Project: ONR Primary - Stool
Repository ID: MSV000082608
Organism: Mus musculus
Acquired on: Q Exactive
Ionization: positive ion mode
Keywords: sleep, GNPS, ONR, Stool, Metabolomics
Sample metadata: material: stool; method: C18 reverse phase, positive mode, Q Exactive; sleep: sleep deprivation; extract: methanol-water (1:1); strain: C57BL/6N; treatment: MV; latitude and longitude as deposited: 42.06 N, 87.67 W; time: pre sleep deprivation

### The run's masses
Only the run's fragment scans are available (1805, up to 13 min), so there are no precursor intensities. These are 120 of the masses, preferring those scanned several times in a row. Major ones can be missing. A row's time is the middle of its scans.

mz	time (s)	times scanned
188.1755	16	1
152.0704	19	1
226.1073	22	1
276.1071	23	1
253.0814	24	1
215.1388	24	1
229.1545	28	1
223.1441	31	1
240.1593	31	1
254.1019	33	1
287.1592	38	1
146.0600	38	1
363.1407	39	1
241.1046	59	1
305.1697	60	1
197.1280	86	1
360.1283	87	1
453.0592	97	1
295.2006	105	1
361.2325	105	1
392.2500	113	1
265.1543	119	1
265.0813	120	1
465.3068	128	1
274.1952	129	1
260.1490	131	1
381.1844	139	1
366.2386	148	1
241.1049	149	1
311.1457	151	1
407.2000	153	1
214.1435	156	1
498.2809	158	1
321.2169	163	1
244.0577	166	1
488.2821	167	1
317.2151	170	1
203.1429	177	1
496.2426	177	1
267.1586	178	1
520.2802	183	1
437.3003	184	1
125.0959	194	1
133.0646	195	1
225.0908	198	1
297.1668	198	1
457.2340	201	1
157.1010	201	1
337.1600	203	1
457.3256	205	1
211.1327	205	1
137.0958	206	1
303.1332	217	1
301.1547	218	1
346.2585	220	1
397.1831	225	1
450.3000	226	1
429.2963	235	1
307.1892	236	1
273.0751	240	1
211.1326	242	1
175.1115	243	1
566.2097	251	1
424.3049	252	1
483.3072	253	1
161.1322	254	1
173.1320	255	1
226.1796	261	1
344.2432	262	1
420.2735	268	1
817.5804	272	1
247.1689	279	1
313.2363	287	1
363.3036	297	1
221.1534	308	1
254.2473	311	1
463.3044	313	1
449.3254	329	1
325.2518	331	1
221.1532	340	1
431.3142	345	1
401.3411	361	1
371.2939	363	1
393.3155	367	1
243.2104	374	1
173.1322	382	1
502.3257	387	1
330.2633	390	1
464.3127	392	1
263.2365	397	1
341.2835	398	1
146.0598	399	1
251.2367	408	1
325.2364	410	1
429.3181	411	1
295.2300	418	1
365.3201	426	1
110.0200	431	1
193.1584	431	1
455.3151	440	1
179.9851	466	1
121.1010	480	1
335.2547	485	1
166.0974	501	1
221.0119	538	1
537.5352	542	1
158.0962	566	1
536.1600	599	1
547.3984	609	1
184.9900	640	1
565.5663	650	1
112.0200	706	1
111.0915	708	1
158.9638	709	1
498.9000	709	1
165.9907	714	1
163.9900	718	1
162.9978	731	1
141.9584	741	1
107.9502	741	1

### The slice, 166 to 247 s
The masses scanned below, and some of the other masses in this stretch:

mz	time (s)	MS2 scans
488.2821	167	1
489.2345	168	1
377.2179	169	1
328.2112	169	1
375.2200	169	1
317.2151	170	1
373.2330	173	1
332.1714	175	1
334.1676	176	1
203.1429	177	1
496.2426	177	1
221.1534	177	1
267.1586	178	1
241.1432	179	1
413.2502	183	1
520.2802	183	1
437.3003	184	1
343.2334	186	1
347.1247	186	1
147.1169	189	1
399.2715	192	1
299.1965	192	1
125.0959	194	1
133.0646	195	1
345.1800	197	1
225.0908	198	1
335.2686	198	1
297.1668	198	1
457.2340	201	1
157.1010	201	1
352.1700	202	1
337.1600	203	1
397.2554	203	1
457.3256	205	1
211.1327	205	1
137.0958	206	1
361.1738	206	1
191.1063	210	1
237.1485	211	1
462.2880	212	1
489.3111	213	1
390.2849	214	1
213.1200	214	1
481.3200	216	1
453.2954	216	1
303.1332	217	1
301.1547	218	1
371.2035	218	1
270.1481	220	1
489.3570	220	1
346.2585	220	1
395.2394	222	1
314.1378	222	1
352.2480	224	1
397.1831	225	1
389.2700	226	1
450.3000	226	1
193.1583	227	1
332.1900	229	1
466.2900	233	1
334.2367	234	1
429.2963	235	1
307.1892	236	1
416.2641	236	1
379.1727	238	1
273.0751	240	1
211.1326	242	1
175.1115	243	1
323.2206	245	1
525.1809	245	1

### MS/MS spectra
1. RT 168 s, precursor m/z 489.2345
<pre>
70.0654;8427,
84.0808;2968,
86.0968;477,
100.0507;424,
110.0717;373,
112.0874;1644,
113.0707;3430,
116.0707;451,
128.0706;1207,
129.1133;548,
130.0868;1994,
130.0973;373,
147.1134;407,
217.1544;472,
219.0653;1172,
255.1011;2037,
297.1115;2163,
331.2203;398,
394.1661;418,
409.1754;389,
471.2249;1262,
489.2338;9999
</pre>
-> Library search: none. Formula candidates: C24H33N4O7+ 0.13. Losses from the precursor: H2O to 471.2249. Small ions: 130.0868 C6H12NO2+, 129.1133 C5H13N4+, 128.0706 C6H10NO2+, 116.0707 C5H10NO2+, 113.0707 C5H9N2O+, 86.0968 C5H12N+, 84.0808 C5H10N+, 70.0654 C4H8N+.

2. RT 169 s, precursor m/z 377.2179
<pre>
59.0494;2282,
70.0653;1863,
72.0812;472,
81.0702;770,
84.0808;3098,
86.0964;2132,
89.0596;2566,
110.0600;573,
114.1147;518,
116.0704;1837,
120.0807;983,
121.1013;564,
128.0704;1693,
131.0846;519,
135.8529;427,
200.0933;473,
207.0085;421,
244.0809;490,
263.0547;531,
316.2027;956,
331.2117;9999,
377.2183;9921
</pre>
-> Ion formula probably C19H29N4O4+. This ion alone may not settle the call.
Peaks: 59.0494 = C3H7O+ | 70.0653 = C4H8N+ | 72.0812 = C4H10N+ | 81.0702 = C6H9+ | 84.0808 = C5H10N+ | 86.0964 = C5H12N+ | 110.0600 = C6H8NO+ | 116.0704 = C5H10NO2+ | 120.0807 = C8H10N+ | 121.1013 = C9H13+ | 128.0704 = C6H10NO2+ | 131.0846 = C10H11+ | 316.2027 = C18H26N3O2+ (loss of CH3NO2) | 331.2117 = C18H27N4O2+ (loss of CH2O2) | 377.2183 = C19H29N4O4+ precursor

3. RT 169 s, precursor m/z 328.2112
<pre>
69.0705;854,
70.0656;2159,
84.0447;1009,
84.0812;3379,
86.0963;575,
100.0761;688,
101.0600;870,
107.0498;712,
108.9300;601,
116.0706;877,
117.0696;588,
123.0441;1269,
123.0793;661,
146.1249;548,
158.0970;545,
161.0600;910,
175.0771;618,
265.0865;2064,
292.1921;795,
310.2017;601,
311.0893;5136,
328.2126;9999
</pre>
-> Ion formula probably C17H30NO5+. This scan alone may not settle the call.
Peaks: 69.0705 = C5H9+ | 70.0656 = C4H8N+ | 84.0447 = C4H6NO+ | 84.0812 = C5H10N+ | 86.0963 = C5H12N+ | 100.0761 = C5H10NO+ | 101.0600 = C5H9O2+ | 107.0498 = C7H7O+ | 116.0706 = C5H10NO2+ | 117.0696 = C9H9+ | 123.0441 = C7H7O2+ | 123.0793 = C8H11O+ | 158.0970 = C11H12N+ | 161.0600 = C10H9O2+ | 310.2017 = C17H28NO4+ (loss of H2O) | 328.2126 = C17H30NO5+ precursor

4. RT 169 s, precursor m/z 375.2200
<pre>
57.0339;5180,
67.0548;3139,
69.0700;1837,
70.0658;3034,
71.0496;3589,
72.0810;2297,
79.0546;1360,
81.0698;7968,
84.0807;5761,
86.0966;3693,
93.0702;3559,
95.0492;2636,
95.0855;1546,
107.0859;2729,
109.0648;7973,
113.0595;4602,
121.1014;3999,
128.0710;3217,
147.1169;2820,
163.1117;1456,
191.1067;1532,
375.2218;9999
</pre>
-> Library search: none. No formula scored well. Small ions: 163.1117 C11H15O+, 147.1169 C11H15+, 128.0710 C6H10NO2+, 121.1014 C9H13+, 113.0595 C6H9O2+, 109.0648 C7H9O+, 107.0859 C8H11+, 95.0855 C7H11+, 95.0492 C6H7O+, 93.0702 C7H9+, 86.0966 C5H12N+, 84.0807 C5H10N+, 81.0698 C6H9+, 79.0546 C6H7+, 72.0810 C4H10N+, 71.0496 C4H7O+, 70.0658 C4H8N+, 69.0700 C5H9+, 67.0548 C5H7+, 57.0339 C3H5O+.

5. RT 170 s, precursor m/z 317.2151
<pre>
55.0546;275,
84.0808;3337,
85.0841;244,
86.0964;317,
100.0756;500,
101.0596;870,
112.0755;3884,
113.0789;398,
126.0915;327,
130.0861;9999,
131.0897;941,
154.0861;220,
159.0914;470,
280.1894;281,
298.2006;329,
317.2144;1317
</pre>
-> Ion formula probably C16H30NO5+. What was isolated is the M+1 isotope of that ion.

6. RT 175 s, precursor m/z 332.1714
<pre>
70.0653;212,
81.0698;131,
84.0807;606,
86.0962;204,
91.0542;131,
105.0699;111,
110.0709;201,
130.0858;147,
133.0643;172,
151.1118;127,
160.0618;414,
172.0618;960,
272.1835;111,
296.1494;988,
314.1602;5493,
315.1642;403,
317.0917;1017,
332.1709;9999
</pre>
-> Formula only (level 4): C16H21N5O3, [M+H]+.
Peaks: 84.0807 = C5H10N+ | 160.0618 = C7H6N5+ | 172.0618 = C8H6N5+ | 296.1494 = C16H18N5O+ (loss of 2 H2O) | 314.1602 = C16H20N5O2+ (loss of H2O) | 332.1709 = C16H22N5O3+ precursor

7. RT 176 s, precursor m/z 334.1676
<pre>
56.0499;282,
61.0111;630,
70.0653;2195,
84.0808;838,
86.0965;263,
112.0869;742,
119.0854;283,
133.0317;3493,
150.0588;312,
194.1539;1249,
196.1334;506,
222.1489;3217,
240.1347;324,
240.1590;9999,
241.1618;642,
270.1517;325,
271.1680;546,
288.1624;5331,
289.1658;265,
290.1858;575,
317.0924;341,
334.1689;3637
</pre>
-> Likely formula C15H27NO5S ([M+H]+, ion C15H28NO5S+). Likely class: Carboxylic acids and derivatives.
Peaks: 61.0111 = C2H5S+ | 70.0653 = C4H8N+ | 84.0808 = C5H10N+ | 133.0317 = C5H9O2S+ | 194.1539 = C12H20NO+ | 196.1334 = C11H18NO2+ | 222.1489 = C13H20NO2+ | 240.1590 = C13H22NO3+ (loss of C2H6O2S) | 288.1624 = C14H26NO3S+ (loss of CH2O2) | 334.1689 = C15H28NO5S+ precursor
Candidates for C15H27NO5S [M+H]+, with the chance of each: CSCCC(NC(=O)CCCCCCCCC(=O)O)C(=O)O (in silico) 0.20 | something else 0.80

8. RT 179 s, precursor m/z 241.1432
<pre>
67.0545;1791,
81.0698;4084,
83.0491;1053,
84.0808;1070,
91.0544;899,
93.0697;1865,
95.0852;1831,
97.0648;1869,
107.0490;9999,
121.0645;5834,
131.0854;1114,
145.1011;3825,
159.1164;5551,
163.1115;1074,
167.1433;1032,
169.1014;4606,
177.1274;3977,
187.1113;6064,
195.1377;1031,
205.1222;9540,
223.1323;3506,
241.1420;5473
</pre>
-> Ion C13H21O4+; neutral C13H20O4, RDBE 4; structure open.
Peaks: 67.0545 = C5H7+ | 81.0698 = C6H9+ | 83.0491 = C5H7O+ | 91.0544 = C7H7+ | 93.0697 = C7H9+ | 95.0852 = C7H11+ | 97.0648 = C6H9O+ | 107.0490 = C7H7O+ | 121.0645 = C8H9O+ | 131.0854 = C10H11+ | 145.1011 = C11H13+ | 159.1164 = C12H15+ | 163.1115 = C11H15O+ (loss of C2H6O3) | 167.1433 = C11H19O+ (loss of C2H2O3) | 169.1014 = C13H13+ | 177.1274 = C12H17O+ (loss of CH2O2 + H2O) | 187.1113 = C13H15O+ (loss of 3 H2O) | 195.1377 = C12H19O2+ (loss of CH2O2) | 205.1222 = C13H17O2+ (loss of 2 H2O) | 223.1323 = C13H19O3+ (loss of H2O) | 241.1420 = C13H21O4+ precursor

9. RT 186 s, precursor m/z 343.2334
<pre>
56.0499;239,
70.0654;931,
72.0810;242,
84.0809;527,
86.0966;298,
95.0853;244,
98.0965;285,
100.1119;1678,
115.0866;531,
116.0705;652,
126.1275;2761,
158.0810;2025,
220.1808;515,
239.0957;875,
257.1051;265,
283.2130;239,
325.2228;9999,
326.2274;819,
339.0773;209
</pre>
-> Formula only (level 4): C16H30N4O4, [M+H]+.
Peaks: 70.0654 = C4H8N+ | 84.0809 = C5H10N+ | 100.1119 = C6H14N+ | 115.0866 = C5H11N2O+ | 116.0705 = C5H10NO2+ | 126.1275 = C8H16N+ | 158.0810 = C7H12NO3+ | 220.1808 = C13H22N3+ | 325.2228 = C16H29N4O3+ (loss of H2O)

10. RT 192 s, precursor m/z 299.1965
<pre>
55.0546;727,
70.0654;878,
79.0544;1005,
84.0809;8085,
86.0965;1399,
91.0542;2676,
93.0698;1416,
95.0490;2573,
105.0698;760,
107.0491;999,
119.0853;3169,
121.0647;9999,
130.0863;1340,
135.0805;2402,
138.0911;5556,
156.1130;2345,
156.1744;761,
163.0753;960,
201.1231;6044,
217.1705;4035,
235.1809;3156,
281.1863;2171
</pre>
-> Ion formula probably C15H27N2O4+.
Peaks: 55.0546 = C4H7+ | 70.0654 = C4H8N+ | 79.0544 = C6H7+ | 84.0809 = C5H10N+ | 86.0965 = C5H12N+ | 91.0542 = C7H7+ | 93.0698 = C7H9+ | 95.0490 = C6H7O+ | 105.0698 = C8H9+ | 107.0491 = C7H7O+ | 119.0853 = C9H11+ | 121.0647 = C8H9O+ | 130.0863 = C6H12NO2+ | 135.0805 = C9H11O+ | 138.0911 = C8H12NO+ | 156.1744 = C10H22N+ | 163.0753 = C10H11O2+ | 201.1231 = C9H17N2O3+ (loss of C6H10O) | 217.1705 = C14H21N2+ | 235.1809 = C14H23N2O+ (loss of CH2O2 + H2O) | 281.1863 = C15H25N2O3+ (loss of H2O)

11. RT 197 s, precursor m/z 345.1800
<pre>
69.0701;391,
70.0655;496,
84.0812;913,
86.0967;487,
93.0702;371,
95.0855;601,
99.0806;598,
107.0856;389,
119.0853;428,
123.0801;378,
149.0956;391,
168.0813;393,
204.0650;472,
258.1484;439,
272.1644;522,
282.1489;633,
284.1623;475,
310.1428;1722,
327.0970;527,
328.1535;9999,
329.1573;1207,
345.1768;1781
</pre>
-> Ion formula C19H25N2O4+; adduct and structure open.
Peaks: 70.0655 = C4H8N+ | 84.0812 = C5H10N+ | 86.0967 = C5H12N+ | 95.0855 = C7H11+ | 99.0806 = C6H11O+ | 119.0853 = C9H11+ | 204.0650 = C11H10NO3+ | 258.1484 = C16H20NO2+ (loss of C3H5NO2) | 272.1644 = C17H22NO2+ (loss of C2H3NO2) | 282.1489 = C18H20NO2+ (loss of CH5NO2) | 310.1428 = C19H20NO3+ (loss of H2O + NH3) | 328.1535 = C19H22NO4+ (loss of NH3) | 345.1768 = C19H25N2O4+ precursor
Candidates for C19H21NO4 [M+NH4]+, with the chance of each: Naloxone, C=CCN1CCC23c4c5ccc(O)c4OC2C(=O)CCC3(O)C1C5 0.06 | 6-(1-acetylindol-3-yl)-3,3,5,5-tetramethyloxane-2,4-dione, CC(=O)n1cc(C2OC(=O)C(C)(C)C(=O)C2(C)C)c2ccccc21 0.04 | something else 0.90

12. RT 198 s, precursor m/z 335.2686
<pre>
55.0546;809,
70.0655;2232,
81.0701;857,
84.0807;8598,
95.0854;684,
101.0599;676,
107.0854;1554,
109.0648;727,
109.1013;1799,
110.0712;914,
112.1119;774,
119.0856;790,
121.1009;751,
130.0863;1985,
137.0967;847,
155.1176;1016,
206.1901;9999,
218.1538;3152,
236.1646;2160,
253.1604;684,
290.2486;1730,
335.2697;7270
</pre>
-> Ion formula probably C20H35N2O2+.
Peaks: 55.0546 = C4H7+ | 70.0655 = C4H8N+ | 81.0701 = C6H9+ | 84.0807 = C5H10N+ | 95.0854 = C7H11+ | 101.0599 = C5H9O2+ | 107.0854 = C8H11+ | 109.0648 = C7H9O+ | 109.1013 = C8H13+ | 112.1119 = C7H14N+ | 119.0856 = C9H11+ | 121.1009 = C9H13+ | 130.0863 = C6H12NO2+ | 137.0967 = C9H13O+ | 155.1176 = C8H15N2O+ | 206.1901 = C14H24N+ | 218.1538 = C14H20NO+ | 236.1646 = C14H22NO2+ (loss of C6H13N) | 290.2486 = C19H32NO+ (loss of CH3NO) | 335.2697 = C20H35N2O2+ precursor

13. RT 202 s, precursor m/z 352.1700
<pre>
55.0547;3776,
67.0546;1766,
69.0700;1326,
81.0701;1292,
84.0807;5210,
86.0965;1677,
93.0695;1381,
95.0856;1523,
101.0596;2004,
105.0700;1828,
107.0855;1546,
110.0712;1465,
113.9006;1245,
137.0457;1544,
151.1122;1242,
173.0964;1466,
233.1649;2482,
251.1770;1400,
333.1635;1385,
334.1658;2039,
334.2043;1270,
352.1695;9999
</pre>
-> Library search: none. No formula scored well. Small ions: 151.1122 C10H15O+, 137.0457 C5H5N4O+, 110.0712 C5H8N3+, 107.0855 C8H11+, 105.0700 C8H9+, 101.0596 C5H9O2+, 95.0856 C7H11+, 93.0695 C7H9+, 86.0965 C5H12N+, 84.0807 C5H10N+, 81.0701 C6H9+, 69.0700 C5H9+, 67.0546 C5H7+, 55.0547 C4H7+.

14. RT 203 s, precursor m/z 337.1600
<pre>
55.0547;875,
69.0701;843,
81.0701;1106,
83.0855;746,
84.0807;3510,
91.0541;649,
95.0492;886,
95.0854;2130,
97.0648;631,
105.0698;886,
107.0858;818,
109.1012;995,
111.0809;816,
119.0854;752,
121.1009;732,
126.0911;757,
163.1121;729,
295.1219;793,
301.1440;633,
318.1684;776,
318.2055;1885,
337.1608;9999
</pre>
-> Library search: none. No formula scored well. Small ions: 163.1121 C11H15O+, 126.0911 C7H12NO+, 121.1009 C9H13+, 119.0854 C9H11+, 111.0809 C7H11O+, 109.1012 C8H13+, 107.0858 C8H11+, 105.0698 C8H9+, 97.0648 C6H9O+, 95.0854 C7H11+, 95.0492 C6H7O+, 91.0541 C7H7+, 84.0807 C5H10N+, 83.0855 C6H11+, 81.0701 C6H9+, 69.0701 C5H9+, 55.0547 C4H7+.

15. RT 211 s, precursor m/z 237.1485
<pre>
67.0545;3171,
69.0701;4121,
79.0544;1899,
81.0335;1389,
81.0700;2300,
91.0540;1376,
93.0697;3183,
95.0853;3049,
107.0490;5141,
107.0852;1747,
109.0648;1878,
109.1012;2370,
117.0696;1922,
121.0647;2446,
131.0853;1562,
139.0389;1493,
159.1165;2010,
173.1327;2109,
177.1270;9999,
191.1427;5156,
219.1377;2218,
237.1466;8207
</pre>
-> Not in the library, but it fragments like 3a-hydroxy-3,5a,9-trimethyl-2H,3H,3aH,4H,5H,5aH,6H,7H,8H,9bH-naphtho[1,2-b]furan-2-one (CC1=C2C3OC(=O)C(C)C3(O)CCC2(C)CCC1) offset by -14.0157 = -CH2. That gives C14H20O3 ([M+H]+). Treat the relationship as a lead only.
Peaks: 67.0545 = C5H7+ | 79.0544 = C6H7+ | 81.0335 = C5H5O+ | 81.0700 = C6H9+ | 91.0540 = C7H7+ | 93.0697 = C7H9+ | 95.0853 = C7H11+ | 107.0490 = C7H7O+ | 107.0852 = C8H11+ | 109.0648 = C7H9O+ | 109.1012 = C8H13+ | 117.0696 = C9H9+ | 121.0647 = C8H9O+ | 131.0853 = C10H11+ | 159.1165 = C12H15+ (loss of C2H6O3) | 173.1327 = C13H17+ (loss of CH2O2 + H2O) | 177.1270 = C12H17O+ (loss of C2H4O2) | 191.1427 = C13H19O+ (loss of CH2O2) | 219.1377 = C14H19O2+ (loss of H2O) | 237.1466 = C14H21O3+ precursor

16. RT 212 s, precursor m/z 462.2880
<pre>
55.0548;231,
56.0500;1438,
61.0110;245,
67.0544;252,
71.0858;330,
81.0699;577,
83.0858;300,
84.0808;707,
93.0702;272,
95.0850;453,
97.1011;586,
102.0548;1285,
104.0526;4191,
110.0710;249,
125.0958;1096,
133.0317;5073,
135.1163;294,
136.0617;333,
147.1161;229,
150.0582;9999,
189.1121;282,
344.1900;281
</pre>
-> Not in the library, but it fragments like 3-hydroxyhexadecanoyl methionine (CCCCCCCCCCCCCC(O)CC(=O)NC(CCSC)C(=O)O) offset by +58.0055 = +C2H2O2. So [M+H]+ of C23H43NO6S. Treat the relationship as a lead only.
Peaks: 55.0548 = C4H7+ | 56.0500 = C3H6N+ | 61.0110 = C2H5S+ | 67.0544 = C5H7+ | 71.0858 = C5H11+ | 81.0699 = C6H9+ | 83.0858 = C6H11+ | 93.0702 = C7H9+ | 95.0850 = C7H11+ | 97.1011 = C7H13+ | 102.0548 = C4H8NO2+ | 104.0526 = C4H10NS+ | 125.0958 = C8H13O+ | 133.0317 = C5H9O2S+ | 135.1163 = C10H15+ | 150.0582 = C5H12NO2S+

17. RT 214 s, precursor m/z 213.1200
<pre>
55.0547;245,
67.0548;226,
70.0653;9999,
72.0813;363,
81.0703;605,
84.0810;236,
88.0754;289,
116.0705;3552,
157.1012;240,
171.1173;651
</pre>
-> Likely formula C10H16N2O3 ([M+H]+, ion C10H17N2O3+). Likely class: Carboxylic acids and derivatives.
Peaks: 70.0653 = C4H8N+ | 81.0703 = C6H9+ | 116.0705 = C5H10NO2+ (loss of C5H7NO)

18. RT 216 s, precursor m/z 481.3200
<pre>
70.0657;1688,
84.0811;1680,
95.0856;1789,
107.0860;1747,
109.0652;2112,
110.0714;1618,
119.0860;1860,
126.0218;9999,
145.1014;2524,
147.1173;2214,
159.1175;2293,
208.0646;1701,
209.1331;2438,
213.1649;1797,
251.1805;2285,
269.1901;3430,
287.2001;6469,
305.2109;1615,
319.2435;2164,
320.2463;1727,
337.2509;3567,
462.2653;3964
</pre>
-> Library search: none. No formula scored well. Small ions: 147.1173 C11H15+, 145.1014 C11H13+, 119.0860 C9H11+, 110.0714 C5H8N3+, 109.0652 C7H9O+, 107.0860 C8H11+, 95.0856 C7H11+, 84.0811 C5H10N+, 70.0657 C4H8N+.

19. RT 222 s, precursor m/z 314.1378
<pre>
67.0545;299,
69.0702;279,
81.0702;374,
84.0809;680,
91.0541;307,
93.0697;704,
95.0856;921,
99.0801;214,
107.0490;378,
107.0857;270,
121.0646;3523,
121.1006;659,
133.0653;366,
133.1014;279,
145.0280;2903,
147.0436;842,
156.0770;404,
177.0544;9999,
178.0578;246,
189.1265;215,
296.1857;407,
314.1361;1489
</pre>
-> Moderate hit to feruloyltyramine, COc1cc(C=CC(=O)NCCc2ccc(O)cc2)ccc1O; C18H19NO4 as [M+H]+. The formula is firmer than the structure. Compound class: Benzenoids > Phenols.
Peaks: 91.0541 = C7H7+ | 93.0697 = C7H9+ | 121.0646 = C8H9O+ | 145.0280 = C9H5O2+ | 147.0436 = C9H7O2+ | 177.0544 = C10H9O3+ | 314.1361 = C18H20NO4+ precursor

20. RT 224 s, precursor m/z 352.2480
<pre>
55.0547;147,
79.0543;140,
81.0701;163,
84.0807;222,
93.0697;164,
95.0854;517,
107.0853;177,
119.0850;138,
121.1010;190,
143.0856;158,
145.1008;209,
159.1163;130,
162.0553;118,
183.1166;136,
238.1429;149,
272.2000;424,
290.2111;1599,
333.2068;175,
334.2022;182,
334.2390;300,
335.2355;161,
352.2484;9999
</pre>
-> Ion formula C20H34NO4+; adduct and structure open.
Peaks: 55.0547 = C4H7+ | 79.0543 = C6H7+ | 81.0701 = C6H9+ | 84.0807 = C5H10N+ | 93.0697 = C7H9+ | 95.0854 = C7H11+ | 107.0853 = C8H11+ | 119.0850 = C9H11+ | 121.1010 = C9H13+ | 143.0856 = C11H11+ | 145.1008 = C11H13+ | 159.1163 = C12H15+ | 162.0553 = C9H8NO2+ | 183.1166 = C14H15+ | 238.1429 = C13H20NO3+ | 272.2000 = C18H26NO+ | 290.2111 = C18H28NO2+ (loss of C2H6O2) | 352.2484 = C20H34NO4+ precursor

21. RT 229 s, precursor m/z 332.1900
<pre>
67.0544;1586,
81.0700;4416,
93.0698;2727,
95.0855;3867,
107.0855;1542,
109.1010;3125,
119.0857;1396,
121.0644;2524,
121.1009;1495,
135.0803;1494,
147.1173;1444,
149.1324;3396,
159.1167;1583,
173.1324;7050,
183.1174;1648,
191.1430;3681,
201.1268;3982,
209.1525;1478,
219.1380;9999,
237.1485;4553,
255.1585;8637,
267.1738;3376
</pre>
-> Ion formula C16H30NO4S+; adduct and structure open.
Peaks: 67.0544 = C5H7+ | 81.0700 = C6H9+ | 93.0698 = C7H9+ | 95.0855 = C7H11+ | 107.0855 = C8H11+ | 109.1010 = C8H13+ | 119.0857 = C9H11+ | 121.0644 = C8H9O+ | 121.1009 = C9H13+ | 135.0803 = C9H11O+ | 147.1173 = C11H15+ | 149.1324 = C11H17+ | 159.1167 = C12H15+ | 173.1324 = C13H17+ | 183.1174 = C14H15+ | 191.1430 = C13H19O+ | 201.1268 = C14H17O+ | 209.1525 = C13H21O2+ | 219.1380 = C14H19O2+ | 237.1485 = C14H21O3+ | 255.1585 = C14H23O4+ (loss of C2H7NS)

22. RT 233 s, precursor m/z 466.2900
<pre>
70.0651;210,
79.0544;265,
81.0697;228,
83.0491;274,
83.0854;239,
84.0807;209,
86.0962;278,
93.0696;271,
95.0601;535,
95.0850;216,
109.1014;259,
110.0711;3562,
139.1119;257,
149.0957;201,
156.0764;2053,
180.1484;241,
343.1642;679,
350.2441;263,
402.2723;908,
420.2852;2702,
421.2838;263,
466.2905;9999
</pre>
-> Ion formula probably C24H40N3O6+.
Peaks: 70.0651 = C4H8N+ | 79.0544 = C6H7+ | 81.0697 = C6H9+ | 83.0491 = C5H7O+ | 83.0854 = C6H11+ | 84.0807 = C5H10N+ | 86.0962 = C5H12N+ | 93.0696 = C7H9+ | 95.0601 = C5H7N2+ | 95.0850 = C7H11+ | 109.1014 = C8H13+ | 110.0711 = C5H8N3+ | 139.1119 = C9H15O+ | 149.0957 = C10H13O+ | 156.0764 = C6H10N3O2+ | 180.1484 = C10H18N3+ | 350.2441 = C19H32N3O3+ | 420.2852 = C23H38N3O4+ (loss of CH2O2) | 466.2905 = C24H40N3O6+ precursor

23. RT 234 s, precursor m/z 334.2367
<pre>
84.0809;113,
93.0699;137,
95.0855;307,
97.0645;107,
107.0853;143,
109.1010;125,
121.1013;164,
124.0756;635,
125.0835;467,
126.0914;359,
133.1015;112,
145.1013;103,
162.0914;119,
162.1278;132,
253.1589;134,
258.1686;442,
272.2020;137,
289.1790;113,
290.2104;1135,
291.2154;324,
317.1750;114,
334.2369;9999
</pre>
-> Ion formula C20H32NO3+; adduct and structure open.
Peaks: 84.0809 = C5H10N+ | 93.0699 = C7H9+ | 95.0855 = C7H11+ | 97.0645 = C6H9O+ | 107.0853 = C8H11+ | 109.1010 = C8H13+ | 121.1013 = C9H13+ | 124.0756 = C7H10NO+ | 126.0914 = C7H12NO+ | 133.1015 = C10H13+ | 145.1013 = C11H13+ | 162.0914 = C10H12NO+ | 162.1278 = C11H16N+ | 253.1589 = C18H21O+ | 289.1790 = C18H25O3+ (loss of C2H7N) | 290.2104 = C18H28NO2+ (loss of C2H4O) | 334.2369 = C20H32NO3+ precursor

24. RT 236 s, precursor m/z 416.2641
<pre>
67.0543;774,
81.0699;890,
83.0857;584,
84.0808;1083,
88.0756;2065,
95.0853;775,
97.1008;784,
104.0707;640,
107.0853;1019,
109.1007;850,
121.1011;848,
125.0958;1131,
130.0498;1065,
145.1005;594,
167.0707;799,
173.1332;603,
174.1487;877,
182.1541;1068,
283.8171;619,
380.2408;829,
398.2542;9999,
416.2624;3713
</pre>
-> Ion formula probably C21H38NO7+.
Peaks: 67.0543 = C5H7+ | 81.0699 = C6H9+ | 83.0857 = C6H11+ | 84.0808 = C5H10N+ | 88.0756 = C4H10NO+ | 95.0853 = C7H11+ | 97.1008 = C7H13+ | 104.0707 = C4H10NO2+ | 107.0853 = C8H11+ | 109.1007 = C8H13+ | 121.1011 = C9H13+ | 125.0958 = C8H13O+ | 130.0498 = C5H8NO3+ | 145.1005 = C11H13+ | 167.0707 = C9H11O3+ | 173.1332 = C13H17+ | 174.1487 = C9H20NO2+ | 182.1541 = C11H20NO+ | 398.2542 = C21H36NO6+ (loss of H2O) | 416.2624 = C21H38NO7+ precursor

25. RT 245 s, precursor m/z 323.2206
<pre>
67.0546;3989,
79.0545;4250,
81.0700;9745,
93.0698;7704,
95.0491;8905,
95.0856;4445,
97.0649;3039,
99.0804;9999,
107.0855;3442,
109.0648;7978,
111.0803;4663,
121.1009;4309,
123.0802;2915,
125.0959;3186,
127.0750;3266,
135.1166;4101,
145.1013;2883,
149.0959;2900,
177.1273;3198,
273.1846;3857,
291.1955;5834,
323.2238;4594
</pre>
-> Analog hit: FA 18:3;O2 | [M+H-H2O]+ | delta +30.0106 | +CH2O. Ion formula C19H31O4+. Treat the relationship as a lead only.
Peaks: 67.0546 = C5H7+ | 79.0545 = C6H7+ | 81.0700 = C6H9+ | 93.0698 = C7H9+ | 95.0491 = C6H7O+ | 95.0856 = C7H11+ | 97.0649 = C6H9O+ | 99.0804 = C6H11O+ | 107.0855 = C8H11+ | 109.0648 = C7H9O+ | 111.0803 = C7H11O+ | 121.1009 = C9H13+ | 123.0802 = C8H11O+ | 125.0959 = C8H13O+ | 127.0750 = C7H11O2+ | 135.1166 = C10H15+ | 145.1013 = C11H13+ | 149.0959 = C10H13O+ | 177.1273 = C12H17O+ | 323.2238 = C19H31O4+ precursor

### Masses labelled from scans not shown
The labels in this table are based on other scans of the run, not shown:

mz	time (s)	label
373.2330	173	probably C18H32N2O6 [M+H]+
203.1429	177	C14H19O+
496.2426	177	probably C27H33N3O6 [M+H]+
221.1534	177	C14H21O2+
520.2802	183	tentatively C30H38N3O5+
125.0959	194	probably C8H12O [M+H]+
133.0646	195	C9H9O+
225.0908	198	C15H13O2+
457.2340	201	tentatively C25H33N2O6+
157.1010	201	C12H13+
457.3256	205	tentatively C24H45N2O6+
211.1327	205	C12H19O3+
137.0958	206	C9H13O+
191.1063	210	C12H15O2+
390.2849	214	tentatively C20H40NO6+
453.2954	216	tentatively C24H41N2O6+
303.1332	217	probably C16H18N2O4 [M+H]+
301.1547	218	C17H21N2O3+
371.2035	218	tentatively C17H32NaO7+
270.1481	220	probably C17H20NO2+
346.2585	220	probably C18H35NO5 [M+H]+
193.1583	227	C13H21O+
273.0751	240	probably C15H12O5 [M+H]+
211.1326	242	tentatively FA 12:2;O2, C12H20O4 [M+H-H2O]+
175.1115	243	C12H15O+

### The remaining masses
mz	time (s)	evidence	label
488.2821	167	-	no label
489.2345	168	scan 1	no label
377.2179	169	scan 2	tentatively C19H29N4O4+
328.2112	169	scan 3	tentatively C17H30NO5+
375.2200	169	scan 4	no label
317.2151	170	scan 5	perhaps an isotope peak of C16H30NO5+
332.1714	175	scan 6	probably C16H21N5O3 [M+H]+
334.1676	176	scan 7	probably C15H27NO5S [M+H]+
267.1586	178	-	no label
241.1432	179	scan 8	C13H21O4+
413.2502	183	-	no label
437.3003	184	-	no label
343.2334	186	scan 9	probably C16H30N4O4 [M+H]+
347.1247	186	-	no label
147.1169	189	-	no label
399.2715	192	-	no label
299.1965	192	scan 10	tentatively C15H27N2O4+
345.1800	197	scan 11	C19H25N2O4+
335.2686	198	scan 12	tentatively C20H35N2O2+
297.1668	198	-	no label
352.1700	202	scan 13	no label
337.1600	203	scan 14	no label
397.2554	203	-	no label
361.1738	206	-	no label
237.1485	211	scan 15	probably C14H20O3 [M+H]+
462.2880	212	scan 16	probably C23H43NO6S [M+H]+
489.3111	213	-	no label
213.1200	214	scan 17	probably C10H16N2O3 [M+H]+
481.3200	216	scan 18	no label
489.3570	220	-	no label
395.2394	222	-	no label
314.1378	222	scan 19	tentatively feruloyltyramine or an isomer, C18H19NO4 [M+H]+
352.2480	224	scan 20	C20H34NO4+
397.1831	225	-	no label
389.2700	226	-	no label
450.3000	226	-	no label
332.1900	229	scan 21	C16H30NO4S+
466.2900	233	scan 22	tentatively C24H40N3O6+
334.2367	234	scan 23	C20H32NO3+
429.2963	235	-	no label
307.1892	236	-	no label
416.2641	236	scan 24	tentatively C21H38NO7+
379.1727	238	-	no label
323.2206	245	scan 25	C19H31O4+
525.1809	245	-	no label